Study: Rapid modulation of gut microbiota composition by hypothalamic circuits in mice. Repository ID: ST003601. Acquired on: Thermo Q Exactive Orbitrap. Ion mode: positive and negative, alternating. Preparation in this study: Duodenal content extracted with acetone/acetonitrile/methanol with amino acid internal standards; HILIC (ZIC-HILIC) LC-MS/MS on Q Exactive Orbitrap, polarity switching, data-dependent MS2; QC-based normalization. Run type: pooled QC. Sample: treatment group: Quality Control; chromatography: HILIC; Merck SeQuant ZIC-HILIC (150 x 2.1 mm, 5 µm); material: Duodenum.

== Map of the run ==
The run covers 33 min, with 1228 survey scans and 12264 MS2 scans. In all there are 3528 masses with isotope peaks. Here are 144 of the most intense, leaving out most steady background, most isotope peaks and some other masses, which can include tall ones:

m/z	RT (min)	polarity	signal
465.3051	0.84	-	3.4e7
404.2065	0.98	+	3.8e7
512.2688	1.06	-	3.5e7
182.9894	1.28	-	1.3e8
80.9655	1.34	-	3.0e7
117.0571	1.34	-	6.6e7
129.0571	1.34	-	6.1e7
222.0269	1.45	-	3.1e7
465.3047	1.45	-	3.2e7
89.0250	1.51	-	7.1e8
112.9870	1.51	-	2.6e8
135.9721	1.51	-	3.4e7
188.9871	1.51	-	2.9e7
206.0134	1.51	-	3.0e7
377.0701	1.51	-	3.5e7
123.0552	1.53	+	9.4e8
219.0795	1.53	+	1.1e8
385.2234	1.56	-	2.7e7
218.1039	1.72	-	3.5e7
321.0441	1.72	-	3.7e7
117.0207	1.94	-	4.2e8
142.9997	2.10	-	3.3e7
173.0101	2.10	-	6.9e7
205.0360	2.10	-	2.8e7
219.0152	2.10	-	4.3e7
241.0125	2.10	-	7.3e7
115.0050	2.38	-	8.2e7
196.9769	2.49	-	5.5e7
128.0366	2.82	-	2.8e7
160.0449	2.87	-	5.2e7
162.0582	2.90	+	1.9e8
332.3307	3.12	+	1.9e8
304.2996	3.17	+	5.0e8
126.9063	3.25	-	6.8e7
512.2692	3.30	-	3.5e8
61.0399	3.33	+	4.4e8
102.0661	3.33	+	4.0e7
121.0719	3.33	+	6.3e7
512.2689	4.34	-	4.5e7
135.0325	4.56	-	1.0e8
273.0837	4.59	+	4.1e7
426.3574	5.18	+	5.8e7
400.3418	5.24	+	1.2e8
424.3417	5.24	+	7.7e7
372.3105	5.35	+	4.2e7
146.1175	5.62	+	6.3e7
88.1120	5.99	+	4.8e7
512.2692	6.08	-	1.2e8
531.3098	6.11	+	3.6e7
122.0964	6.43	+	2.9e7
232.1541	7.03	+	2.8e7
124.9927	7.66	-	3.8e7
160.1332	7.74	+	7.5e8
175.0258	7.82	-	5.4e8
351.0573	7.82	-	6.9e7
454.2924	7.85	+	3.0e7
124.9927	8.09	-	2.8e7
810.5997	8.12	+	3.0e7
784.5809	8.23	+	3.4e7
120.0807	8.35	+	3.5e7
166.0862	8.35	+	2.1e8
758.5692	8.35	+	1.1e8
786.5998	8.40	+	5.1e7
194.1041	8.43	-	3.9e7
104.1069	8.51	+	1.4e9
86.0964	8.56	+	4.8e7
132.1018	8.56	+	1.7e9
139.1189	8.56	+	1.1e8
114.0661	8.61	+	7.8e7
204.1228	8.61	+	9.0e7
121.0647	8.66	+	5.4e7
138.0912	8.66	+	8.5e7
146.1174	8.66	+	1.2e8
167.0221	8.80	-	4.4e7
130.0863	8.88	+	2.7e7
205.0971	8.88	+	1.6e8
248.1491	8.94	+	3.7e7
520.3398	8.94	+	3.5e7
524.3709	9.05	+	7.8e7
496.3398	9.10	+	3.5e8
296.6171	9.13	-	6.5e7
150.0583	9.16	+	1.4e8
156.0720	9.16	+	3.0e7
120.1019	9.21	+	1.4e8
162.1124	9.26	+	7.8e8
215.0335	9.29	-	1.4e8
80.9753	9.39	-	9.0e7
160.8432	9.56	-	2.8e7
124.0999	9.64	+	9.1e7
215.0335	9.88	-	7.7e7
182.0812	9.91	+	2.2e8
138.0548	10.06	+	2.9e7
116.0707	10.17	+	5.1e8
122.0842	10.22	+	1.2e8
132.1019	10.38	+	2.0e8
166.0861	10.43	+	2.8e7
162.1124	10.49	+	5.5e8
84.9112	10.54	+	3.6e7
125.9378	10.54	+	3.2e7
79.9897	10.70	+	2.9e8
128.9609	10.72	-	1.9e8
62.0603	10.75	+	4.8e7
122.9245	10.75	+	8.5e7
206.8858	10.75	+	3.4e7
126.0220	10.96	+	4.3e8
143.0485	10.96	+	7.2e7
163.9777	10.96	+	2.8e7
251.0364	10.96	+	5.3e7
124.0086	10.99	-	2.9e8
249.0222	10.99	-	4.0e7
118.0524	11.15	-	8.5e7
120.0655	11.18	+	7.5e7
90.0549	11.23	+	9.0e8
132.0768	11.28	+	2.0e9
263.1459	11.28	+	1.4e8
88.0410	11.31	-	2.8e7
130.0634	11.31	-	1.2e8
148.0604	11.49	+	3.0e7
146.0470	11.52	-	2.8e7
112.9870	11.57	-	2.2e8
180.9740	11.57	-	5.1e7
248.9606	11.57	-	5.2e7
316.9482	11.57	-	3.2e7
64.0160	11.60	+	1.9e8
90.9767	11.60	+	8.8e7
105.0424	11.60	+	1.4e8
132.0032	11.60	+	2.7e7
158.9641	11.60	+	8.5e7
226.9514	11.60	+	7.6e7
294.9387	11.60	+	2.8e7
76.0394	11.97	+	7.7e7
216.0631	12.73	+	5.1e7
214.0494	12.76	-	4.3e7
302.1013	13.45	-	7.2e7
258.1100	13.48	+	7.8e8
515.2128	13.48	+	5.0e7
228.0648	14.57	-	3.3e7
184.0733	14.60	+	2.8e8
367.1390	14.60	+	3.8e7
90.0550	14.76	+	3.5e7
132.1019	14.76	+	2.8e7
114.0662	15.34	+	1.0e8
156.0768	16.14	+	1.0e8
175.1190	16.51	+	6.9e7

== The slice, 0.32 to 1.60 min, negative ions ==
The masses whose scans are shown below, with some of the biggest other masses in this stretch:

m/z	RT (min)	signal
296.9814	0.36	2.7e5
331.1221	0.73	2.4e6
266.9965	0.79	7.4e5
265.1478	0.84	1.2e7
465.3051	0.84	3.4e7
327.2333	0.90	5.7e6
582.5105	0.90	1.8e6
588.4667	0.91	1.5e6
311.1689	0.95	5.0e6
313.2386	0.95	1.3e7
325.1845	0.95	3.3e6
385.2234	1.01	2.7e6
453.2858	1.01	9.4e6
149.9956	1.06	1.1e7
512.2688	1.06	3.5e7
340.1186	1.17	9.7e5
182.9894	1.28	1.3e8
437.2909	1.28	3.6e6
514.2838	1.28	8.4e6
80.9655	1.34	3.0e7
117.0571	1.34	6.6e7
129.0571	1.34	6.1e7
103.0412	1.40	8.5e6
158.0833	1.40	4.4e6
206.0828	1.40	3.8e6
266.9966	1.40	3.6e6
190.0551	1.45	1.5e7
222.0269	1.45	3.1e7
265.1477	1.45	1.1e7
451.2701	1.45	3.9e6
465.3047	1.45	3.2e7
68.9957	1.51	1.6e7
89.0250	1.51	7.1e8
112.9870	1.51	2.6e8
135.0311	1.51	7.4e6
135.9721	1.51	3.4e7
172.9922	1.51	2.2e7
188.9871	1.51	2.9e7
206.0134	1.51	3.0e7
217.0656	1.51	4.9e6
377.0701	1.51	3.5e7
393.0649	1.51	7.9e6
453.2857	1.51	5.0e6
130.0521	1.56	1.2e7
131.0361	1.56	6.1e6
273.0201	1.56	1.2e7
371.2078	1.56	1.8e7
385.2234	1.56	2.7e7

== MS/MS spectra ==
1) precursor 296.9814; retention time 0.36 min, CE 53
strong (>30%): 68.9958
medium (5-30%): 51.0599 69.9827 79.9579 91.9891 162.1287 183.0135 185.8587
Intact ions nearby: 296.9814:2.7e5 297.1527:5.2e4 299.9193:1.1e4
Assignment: The ion is C5H4F6NaO6-. Another ion of the same compound would help confirm this. Confidence 0.91.

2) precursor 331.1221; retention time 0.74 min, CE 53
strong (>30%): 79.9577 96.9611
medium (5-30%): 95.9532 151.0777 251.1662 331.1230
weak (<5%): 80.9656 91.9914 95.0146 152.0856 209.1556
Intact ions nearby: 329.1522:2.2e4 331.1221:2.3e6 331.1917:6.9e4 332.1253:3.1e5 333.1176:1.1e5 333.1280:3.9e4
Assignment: Ion C15H23O6S-, likely [M-H]- of C15H24O6S; structure open. Confidence 0.95.
Annotated peaks:
  331.1230 C15H23O6S- (precursor)
  251.1662 C15H23O3- (SO3 lost)
  96.9611 HO4S-

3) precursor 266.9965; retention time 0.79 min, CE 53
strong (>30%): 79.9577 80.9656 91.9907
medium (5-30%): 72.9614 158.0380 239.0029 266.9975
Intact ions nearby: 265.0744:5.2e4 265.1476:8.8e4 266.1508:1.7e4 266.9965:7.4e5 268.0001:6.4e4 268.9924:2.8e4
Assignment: Ion C11H7O6S-, likely [M-H]- of C11H8O6S; structure open. Confidence 0.99.
Annotated peaks:
  266.9975 C11H7O6S- (precursor)
  239.0029 C10H7O5S- (CO lost)
  158.0380 C10H6O2-•
  80.9656 HO3S- (C11H6O3 lost)

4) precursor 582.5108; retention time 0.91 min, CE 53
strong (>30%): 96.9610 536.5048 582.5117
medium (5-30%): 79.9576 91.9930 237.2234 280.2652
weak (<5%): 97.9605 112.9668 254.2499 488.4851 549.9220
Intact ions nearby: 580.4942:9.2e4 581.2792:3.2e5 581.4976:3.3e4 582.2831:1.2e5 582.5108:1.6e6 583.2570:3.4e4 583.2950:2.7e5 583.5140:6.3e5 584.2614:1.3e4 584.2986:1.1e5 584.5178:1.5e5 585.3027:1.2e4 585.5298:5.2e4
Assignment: The ion is C35H68NO5-. Confidence 1.00.
Annotated peaks:
  582.5117 C35H68NO5- (precursor)
  536.5048 C34H66NO3- (CH2O2 lost)
  488.4851 C33H62NO- (C2H6O4 lost)
  280.2652 C18H34NO-
  254.2499 C16H32NO-
  237.2234 C16H29O-

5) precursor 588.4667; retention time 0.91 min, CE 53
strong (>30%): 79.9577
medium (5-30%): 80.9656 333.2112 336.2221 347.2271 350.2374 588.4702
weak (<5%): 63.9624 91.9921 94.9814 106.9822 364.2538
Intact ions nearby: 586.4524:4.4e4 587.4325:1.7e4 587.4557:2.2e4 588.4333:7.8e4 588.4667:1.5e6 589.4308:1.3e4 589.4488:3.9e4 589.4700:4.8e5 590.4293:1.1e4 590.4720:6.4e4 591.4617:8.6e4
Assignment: Ion C33H66NO5S-, likely [M-H]- of C33H67NO5S; structure open. Confidence 0.98.
Chance of each structure for C33H67NO5S [M-H]-:
  7% 3-hydroxy-2-(pentadecanoylamino)octadecane-1-sulfonic acid, CCCCCCCCCCCCCCCC(O)C(CS(=O)(=O)O)NC(=O)CCCCCCCCCCCCCC
  4% 2-(hexadecanoylamino)-3-hydroxyheptadecane-1-sulfonic acid, CCCCCCCCCCCCCCCC(=O)NC(CS(=O)(=O)O)C(O)CCCCCCCCCCCCCC
  89% not listed
Annotated peaks:
  588.4702 C33H66NO5S- (precursor)
  350.2374 C17H36NO4S-
  347.2271 C18H35O4S-
  336.2221 C16H34NO4S-
  333.2112 C17H33O4S-
  80.9656 HO3S-

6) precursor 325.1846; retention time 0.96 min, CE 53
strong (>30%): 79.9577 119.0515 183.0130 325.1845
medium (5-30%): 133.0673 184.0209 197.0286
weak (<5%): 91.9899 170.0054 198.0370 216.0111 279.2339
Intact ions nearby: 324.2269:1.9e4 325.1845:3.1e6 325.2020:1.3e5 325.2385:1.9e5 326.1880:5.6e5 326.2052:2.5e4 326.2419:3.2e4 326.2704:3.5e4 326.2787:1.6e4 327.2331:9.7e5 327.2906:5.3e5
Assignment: Ion C18H29O3S-, likely [M-H]- of C18H30O3S; structure open. Confidence 0.98.
Chance of each structure for C18H30O3S [M-H]-:
  14% 4-dodecan-3-ylbenzenesulfonic acid, CCCCCCCCCC(CC)c1ccc(S(=O)(=O)O)cc1
  5% 2-dodecan-3-ylbenzenesulfonic acid, CCCCCCCCCC(CC)c1ccccc1S(=O)(=O)O
  5% 4-dodecan-2-ylbenzenesulfonic acid, CCCCCCCCCCC(C)c1ccc(S(=O)(=O)O)cc1
  76% not listed
Annotated peaks:
  325.1845 C18H29O3S- (precursor)
  197.0286 C9H9O3S- (C9H20 lost)
  183.0130 C8H7O3S- (C10H22 lost)

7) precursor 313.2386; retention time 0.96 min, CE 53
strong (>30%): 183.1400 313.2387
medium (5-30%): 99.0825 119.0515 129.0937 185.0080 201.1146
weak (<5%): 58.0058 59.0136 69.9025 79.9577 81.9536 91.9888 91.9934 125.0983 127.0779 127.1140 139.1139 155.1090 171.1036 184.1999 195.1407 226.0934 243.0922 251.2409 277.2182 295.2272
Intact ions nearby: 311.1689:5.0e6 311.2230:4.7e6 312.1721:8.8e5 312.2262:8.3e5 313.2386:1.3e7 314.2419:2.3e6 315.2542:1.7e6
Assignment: The ion is C18H33O4-. Confidence 1.00.
Annotated peaks:
  313.2387 C18H33O4- (precursor)
  295.2272 C18H31O3- (H2O lost)
  277.2182 C18H29O2- (2 H2O lost)
  183.1400 C11H19O2- (C7H14O2 lost)
  171.1036 C9H15O3- (C9H18O lost)
  99.0825 C6H11O-

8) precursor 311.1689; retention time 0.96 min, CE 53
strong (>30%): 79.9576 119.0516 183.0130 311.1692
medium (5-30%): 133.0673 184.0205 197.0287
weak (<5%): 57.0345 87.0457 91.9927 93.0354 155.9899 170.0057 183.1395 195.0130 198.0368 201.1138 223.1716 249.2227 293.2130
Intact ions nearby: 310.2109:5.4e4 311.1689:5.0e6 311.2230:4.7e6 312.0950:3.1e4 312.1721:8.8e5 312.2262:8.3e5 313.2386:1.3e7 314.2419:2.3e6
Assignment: Ion C17H27O3S-, likely [M-H]- of C17H28O3S; structure open. Confidence 0.95.
Chance of each structure for C17H28O3S [M-H]-:
  13% 4-undecan-3-ylbenzenesulfonic acid, CCCCCCCCC(CC)c1ccc(S(=O)(=O)O)cc1
  11% 4-undecan-6-ylbenzenesulfonic acid, CCCCCC(CCCCC)c1ccc(S(=O)(=O)O)cc1
  7% C11-LAS, CCCCCCC(CCCC)c1ccc(S(=O)(=O)O)cc1
  7% 4-undecan-2-ylbenzenesulfonic acid, CCCCCCCCCC(C)c1ccc(S(=O)(=O)O)cc1
  62% not listed
Annotated peaks:
  311.1692 C17H27O3S- (precursor)
  197.0287 C9H9O3S- (C8H18 lost)
  183.0130 C8H7O3S- (C9H20 lost)

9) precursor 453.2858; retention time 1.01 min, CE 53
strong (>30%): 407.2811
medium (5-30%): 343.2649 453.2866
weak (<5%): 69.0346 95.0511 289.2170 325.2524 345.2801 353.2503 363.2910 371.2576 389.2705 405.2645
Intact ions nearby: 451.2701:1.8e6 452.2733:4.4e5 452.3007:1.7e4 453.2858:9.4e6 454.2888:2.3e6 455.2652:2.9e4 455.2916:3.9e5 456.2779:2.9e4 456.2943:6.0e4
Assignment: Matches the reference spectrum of cholic acid. Formula C24H40O5, ion [M+HCOO]-, structure CC(CCC(=O)O)C1CCC2C3C(O)CC4CC(O)CCC4(C)C3CC(O)C12C.
Annotated peaks:
  453.2866 C25H41O7- (precursor)
  407.2811 C24H39O5- (CH2O2 lost)
  389.2705 C24H37O4- (CH2O2 + H2O lost)
  363.2910 C23H39O3- (C2H2O4 lost)
  345.2801 C23H37O2- (C2H4O5 lost)
  343.2649 C23H35O2- (C2H6O5 lost)
  289.2170 C19H29O2- (C6H12O5 lost)
  95.0511 C6H7O-
  69.0346 C4H5O-

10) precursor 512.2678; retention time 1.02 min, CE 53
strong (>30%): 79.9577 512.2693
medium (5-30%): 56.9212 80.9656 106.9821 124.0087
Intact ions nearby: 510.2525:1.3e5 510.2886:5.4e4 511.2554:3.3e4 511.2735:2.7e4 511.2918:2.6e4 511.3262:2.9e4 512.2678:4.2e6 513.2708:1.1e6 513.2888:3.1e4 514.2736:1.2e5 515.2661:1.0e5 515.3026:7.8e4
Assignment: Ion C26H42NO7S-, likely [M-H]- of C26H43NO7S; structure open. Confidence 0.99.
Chance of each structure for C26H43NO7S [M-H]-:
  9% CC(C=CC(=O)NCCS(=O)(=O)O)C1CCC2C3C(O)C(O)C4CC(O)CCC4(C)C3CCC12C
  4% CC(CCC(=O)NCCS(=O)(=O)O)C1CCC2C3C(O)C=C4CC(O)CCC4(C)C3CC(O)C12C (in silico)
  87% not listed
Annotated peaks:
  512.2693 C26H42NO7S- (precursor)
  80.9656 HO3S-

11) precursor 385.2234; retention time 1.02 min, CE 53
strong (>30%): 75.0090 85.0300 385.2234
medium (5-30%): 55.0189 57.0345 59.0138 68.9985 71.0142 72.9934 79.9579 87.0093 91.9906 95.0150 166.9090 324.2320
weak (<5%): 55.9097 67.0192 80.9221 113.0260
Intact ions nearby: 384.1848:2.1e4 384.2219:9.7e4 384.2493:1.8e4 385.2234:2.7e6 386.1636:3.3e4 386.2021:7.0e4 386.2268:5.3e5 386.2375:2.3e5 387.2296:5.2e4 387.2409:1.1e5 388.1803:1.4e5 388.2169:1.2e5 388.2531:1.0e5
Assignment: Ion formula probably C20H33O7-. Confidence 0.67.
Annotated peaks:
  385.2234 C20H33O7- (precursor)
  87.0093 C3H3O3-
  85.0300 C4H5O2-
  75.0090 C2H3O3-
  72.9934 C2HO3-
  71.0142 C3H3O2-
  68.9985 C3HO2-
  67.0192 C4H3O-
  59.0138 C2H3O2-
  57.0345 C3H5O-
  55.0189 C3H3O-

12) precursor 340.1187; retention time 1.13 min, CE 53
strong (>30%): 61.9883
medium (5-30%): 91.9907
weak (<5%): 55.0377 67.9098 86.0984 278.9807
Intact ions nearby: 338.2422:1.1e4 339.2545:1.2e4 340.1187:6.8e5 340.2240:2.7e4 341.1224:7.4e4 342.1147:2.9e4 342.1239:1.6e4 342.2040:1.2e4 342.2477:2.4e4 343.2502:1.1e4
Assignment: The ion is best explained as C19H18NO5-.

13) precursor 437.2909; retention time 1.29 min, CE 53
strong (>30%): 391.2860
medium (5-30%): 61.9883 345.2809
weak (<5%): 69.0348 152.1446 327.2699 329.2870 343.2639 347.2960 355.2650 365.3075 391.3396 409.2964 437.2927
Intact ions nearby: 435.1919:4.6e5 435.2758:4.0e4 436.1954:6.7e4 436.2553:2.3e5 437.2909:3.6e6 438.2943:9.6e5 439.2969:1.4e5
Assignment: Putatively Deoxycholic acid (C24H40O4, [M+HCOO]-): CC(CCC(=O)O)C1CCC2C3CCC4CC(O)CCC4(C)C3CC(O)C12C Ambiguous: Isodeoxycholic acid (CC(CCC(=O)O)C1CCC2C3C(O)CC4CCCCC4(C)C3CC(O)C12C) fits too.
Annotated peaks:
  437.2927 C25H41O6- (precursor)
  391.2860 C24H39O4- (CH2O2 lost)
  347.2960 C23H39O2- (C2H2O4 lost)
  345.2809 C23H37O2- (C2H4O4 lost)
  343.2639 C23H35O2- (C2H6O4 lost)
  327.2699 C23H35O- (C2H6O5 lost)

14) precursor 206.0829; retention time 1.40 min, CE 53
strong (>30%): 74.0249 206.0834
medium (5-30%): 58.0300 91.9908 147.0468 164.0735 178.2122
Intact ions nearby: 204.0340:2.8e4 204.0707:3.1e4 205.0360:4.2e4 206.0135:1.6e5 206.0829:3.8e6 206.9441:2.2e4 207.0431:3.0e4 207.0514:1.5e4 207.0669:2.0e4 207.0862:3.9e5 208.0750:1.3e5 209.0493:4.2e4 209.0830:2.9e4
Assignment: C11H13NO3, seen as [M-H]-; assigned to N-acetylphenylalanine, CC(=O)NC(Cc1ccccc1)C(=O)O. Confidence 0.96.
Chance of each structure for C11H13NO3 [M-H]-:
  96% N-acetylphenylalanine, CC(=O)NC(Cc1ccccc1)C(=O)O
  4% not listed
Annotated peaks:
  206.0834 C11H12NO3- (precursor)
  74.0249 C2H4NO2- glycinate
  58.0300 C2H4NO- (C9H8O2 lost)

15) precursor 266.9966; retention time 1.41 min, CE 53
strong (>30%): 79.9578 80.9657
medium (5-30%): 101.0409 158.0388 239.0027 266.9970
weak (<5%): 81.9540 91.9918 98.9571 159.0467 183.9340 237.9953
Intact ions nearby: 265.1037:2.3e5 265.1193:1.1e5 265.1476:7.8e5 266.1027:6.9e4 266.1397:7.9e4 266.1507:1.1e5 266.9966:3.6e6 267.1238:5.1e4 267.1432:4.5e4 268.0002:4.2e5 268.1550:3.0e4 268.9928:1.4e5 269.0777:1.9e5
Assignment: Ion C11H7O6S-, likely [M-H]- of C11H8O6S; structure open. Confidence 0.99.
Annotated peaks:
  266.9970 C11H7O6S- (precursor)
  239.0027 C10H7O5S- (CO lost)
  80.9657 HO3S- (C11H6O3 lost)

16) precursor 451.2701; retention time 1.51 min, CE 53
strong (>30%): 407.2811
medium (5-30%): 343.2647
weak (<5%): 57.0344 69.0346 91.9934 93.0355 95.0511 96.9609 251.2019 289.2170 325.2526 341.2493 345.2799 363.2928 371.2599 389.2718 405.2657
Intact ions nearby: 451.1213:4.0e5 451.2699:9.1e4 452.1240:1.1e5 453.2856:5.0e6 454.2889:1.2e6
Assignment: The ion is C25H39O7-. Confidence 0.99.
Annotated peaks:
  407.2811 C24H39O5- (CO2 lost)
  343.2647 C23H35O2- (C2H4O5 lost)

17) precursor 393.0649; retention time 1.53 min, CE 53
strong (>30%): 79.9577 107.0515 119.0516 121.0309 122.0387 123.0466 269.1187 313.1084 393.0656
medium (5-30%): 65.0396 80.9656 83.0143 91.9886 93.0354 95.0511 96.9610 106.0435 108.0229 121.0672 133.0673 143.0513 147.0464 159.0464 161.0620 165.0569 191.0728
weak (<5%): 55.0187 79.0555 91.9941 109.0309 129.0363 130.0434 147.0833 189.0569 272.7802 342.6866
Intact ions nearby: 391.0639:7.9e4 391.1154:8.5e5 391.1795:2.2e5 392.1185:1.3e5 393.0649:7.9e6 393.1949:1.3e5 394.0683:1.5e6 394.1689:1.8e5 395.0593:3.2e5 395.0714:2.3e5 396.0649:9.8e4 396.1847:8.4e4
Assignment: Ion C18H17O8S-, likely [M-H]- of C18H18O8S; structure open. Confidence 0.99.
Annotated peaks:
  393.0656 C18H17O8S- (precursor)
  313.1084 C18H17O5- (SO3 lost)
  269.1187 C17H17O3- (CO5S lost)
  165.0569 C9H9O3-
  143.0513 C10H7O-
  106.0435 C7H6O-•
  96.9610 HO4S-
  95.0511 C6H7O-
  93.0354 C6H5O-
  83.0143 C4H3O2-
  80.9656 HO3S-
  65.0396 C5H5-
  55.0187 C3H3O-

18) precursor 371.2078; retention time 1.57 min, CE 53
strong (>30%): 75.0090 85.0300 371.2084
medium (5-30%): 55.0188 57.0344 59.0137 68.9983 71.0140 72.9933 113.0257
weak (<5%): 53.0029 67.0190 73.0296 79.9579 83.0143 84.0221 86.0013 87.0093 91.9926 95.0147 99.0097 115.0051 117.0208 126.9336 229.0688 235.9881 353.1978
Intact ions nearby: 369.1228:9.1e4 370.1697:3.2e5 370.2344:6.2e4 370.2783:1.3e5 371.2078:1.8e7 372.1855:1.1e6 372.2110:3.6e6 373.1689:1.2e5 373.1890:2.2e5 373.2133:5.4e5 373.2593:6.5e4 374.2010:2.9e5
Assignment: Ion formula probably C19H31O7-. Confidence 0.70.
Annotated peaks:
  371.2084 C19H31O7- (precursor)
  99.0097 C4H3O3-
  95.0147 C5H3O2-
  87.0093 C3H3O3-
  85.0300 C4H5O2-
  83.0143 C4H3O2-
  75.0090 C2H3O3-
  72.9933 C2HO3-
  71.0140 C3H3O2-
  68.9983 C3HO2-
  67.0190 C4H3O-
  59.0137 C2H3O2-
  57.0344 C3H5O-
  55.0188 C3H3O-

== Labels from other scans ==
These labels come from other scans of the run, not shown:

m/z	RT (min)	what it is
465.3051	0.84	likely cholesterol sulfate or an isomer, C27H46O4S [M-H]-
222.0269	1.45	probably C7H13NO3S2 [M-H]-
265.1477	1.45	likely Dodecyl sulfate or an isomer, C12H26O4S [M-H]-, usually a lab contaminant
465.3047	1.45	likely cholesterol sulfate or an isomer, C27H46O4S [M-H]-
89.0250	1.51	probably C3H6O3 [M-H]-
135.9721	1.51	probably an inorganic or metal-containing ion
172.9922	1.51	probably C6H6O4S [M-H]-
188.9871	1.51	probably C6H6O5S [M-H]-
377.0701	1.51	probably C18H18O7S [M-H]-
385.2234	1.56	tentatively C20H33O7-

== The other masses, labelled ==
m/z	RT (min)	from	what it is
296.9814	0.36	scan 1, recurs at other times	probably C5H4F6NaO6- (perhaps background, or a peak's tail)
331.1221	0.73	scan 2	probably C15H24O6S [M-H]-
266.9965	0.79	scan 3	probably C11H8O6S [M-H]-
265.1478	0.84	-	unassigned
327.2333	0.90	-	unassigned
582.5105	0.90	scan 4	C35H68NO5-
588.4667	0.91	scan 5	probably C33H67NO5S [M-H]-
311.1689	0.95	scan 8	probably C17H28O3S [M-H]-
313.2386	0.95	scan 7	C18H33O4-
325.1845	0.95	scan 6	probably C18H30O3S [M-H]-
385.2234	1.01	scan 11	tentatively C20H33O7-
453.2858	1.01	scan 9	putatively cholic acid, C24H40O5 [M+HCOO]-
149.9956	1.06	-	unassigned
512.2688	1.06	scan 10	probably C26H43NO7S [M-H]-
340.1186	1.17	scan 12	C19H18NO5-
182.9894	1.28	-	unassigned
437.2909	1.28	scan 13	putatively Deoxycholic acid or an isomer, C24H40O4 [M+HCOO]-
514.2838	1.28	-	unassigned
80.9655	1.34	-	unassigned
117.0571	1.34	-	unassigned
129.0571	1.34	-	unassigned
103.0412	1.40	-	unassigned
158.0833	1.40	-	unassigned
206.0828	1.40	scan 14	N-acetylphenylalanine, C11H13NO3 [M-H]-
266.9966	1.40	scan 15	probably C11H8O6S [M-H]-
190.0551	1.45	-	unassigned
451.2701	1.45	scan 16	C25H39O7-
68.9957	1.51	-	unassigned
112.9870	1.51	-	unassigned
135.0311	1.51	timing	probably [M+HCOO]- of the molecule that gives 89.0250 (C3H6O3)
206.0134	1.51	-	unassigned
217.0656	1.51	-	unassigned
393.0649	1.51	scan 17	probably C18H18O8S [M-H]-
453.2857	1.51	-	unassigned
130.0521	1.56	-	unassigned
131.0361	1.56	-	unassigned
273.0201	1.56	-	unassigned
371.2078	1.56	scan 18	tentatively C19H31O7-

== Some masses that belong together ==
- At 1.51 min, 2 masses probably come from one molecule, C3H6O3: 89.0250 [M-H]- and 135.0311 [M+HCOO]-.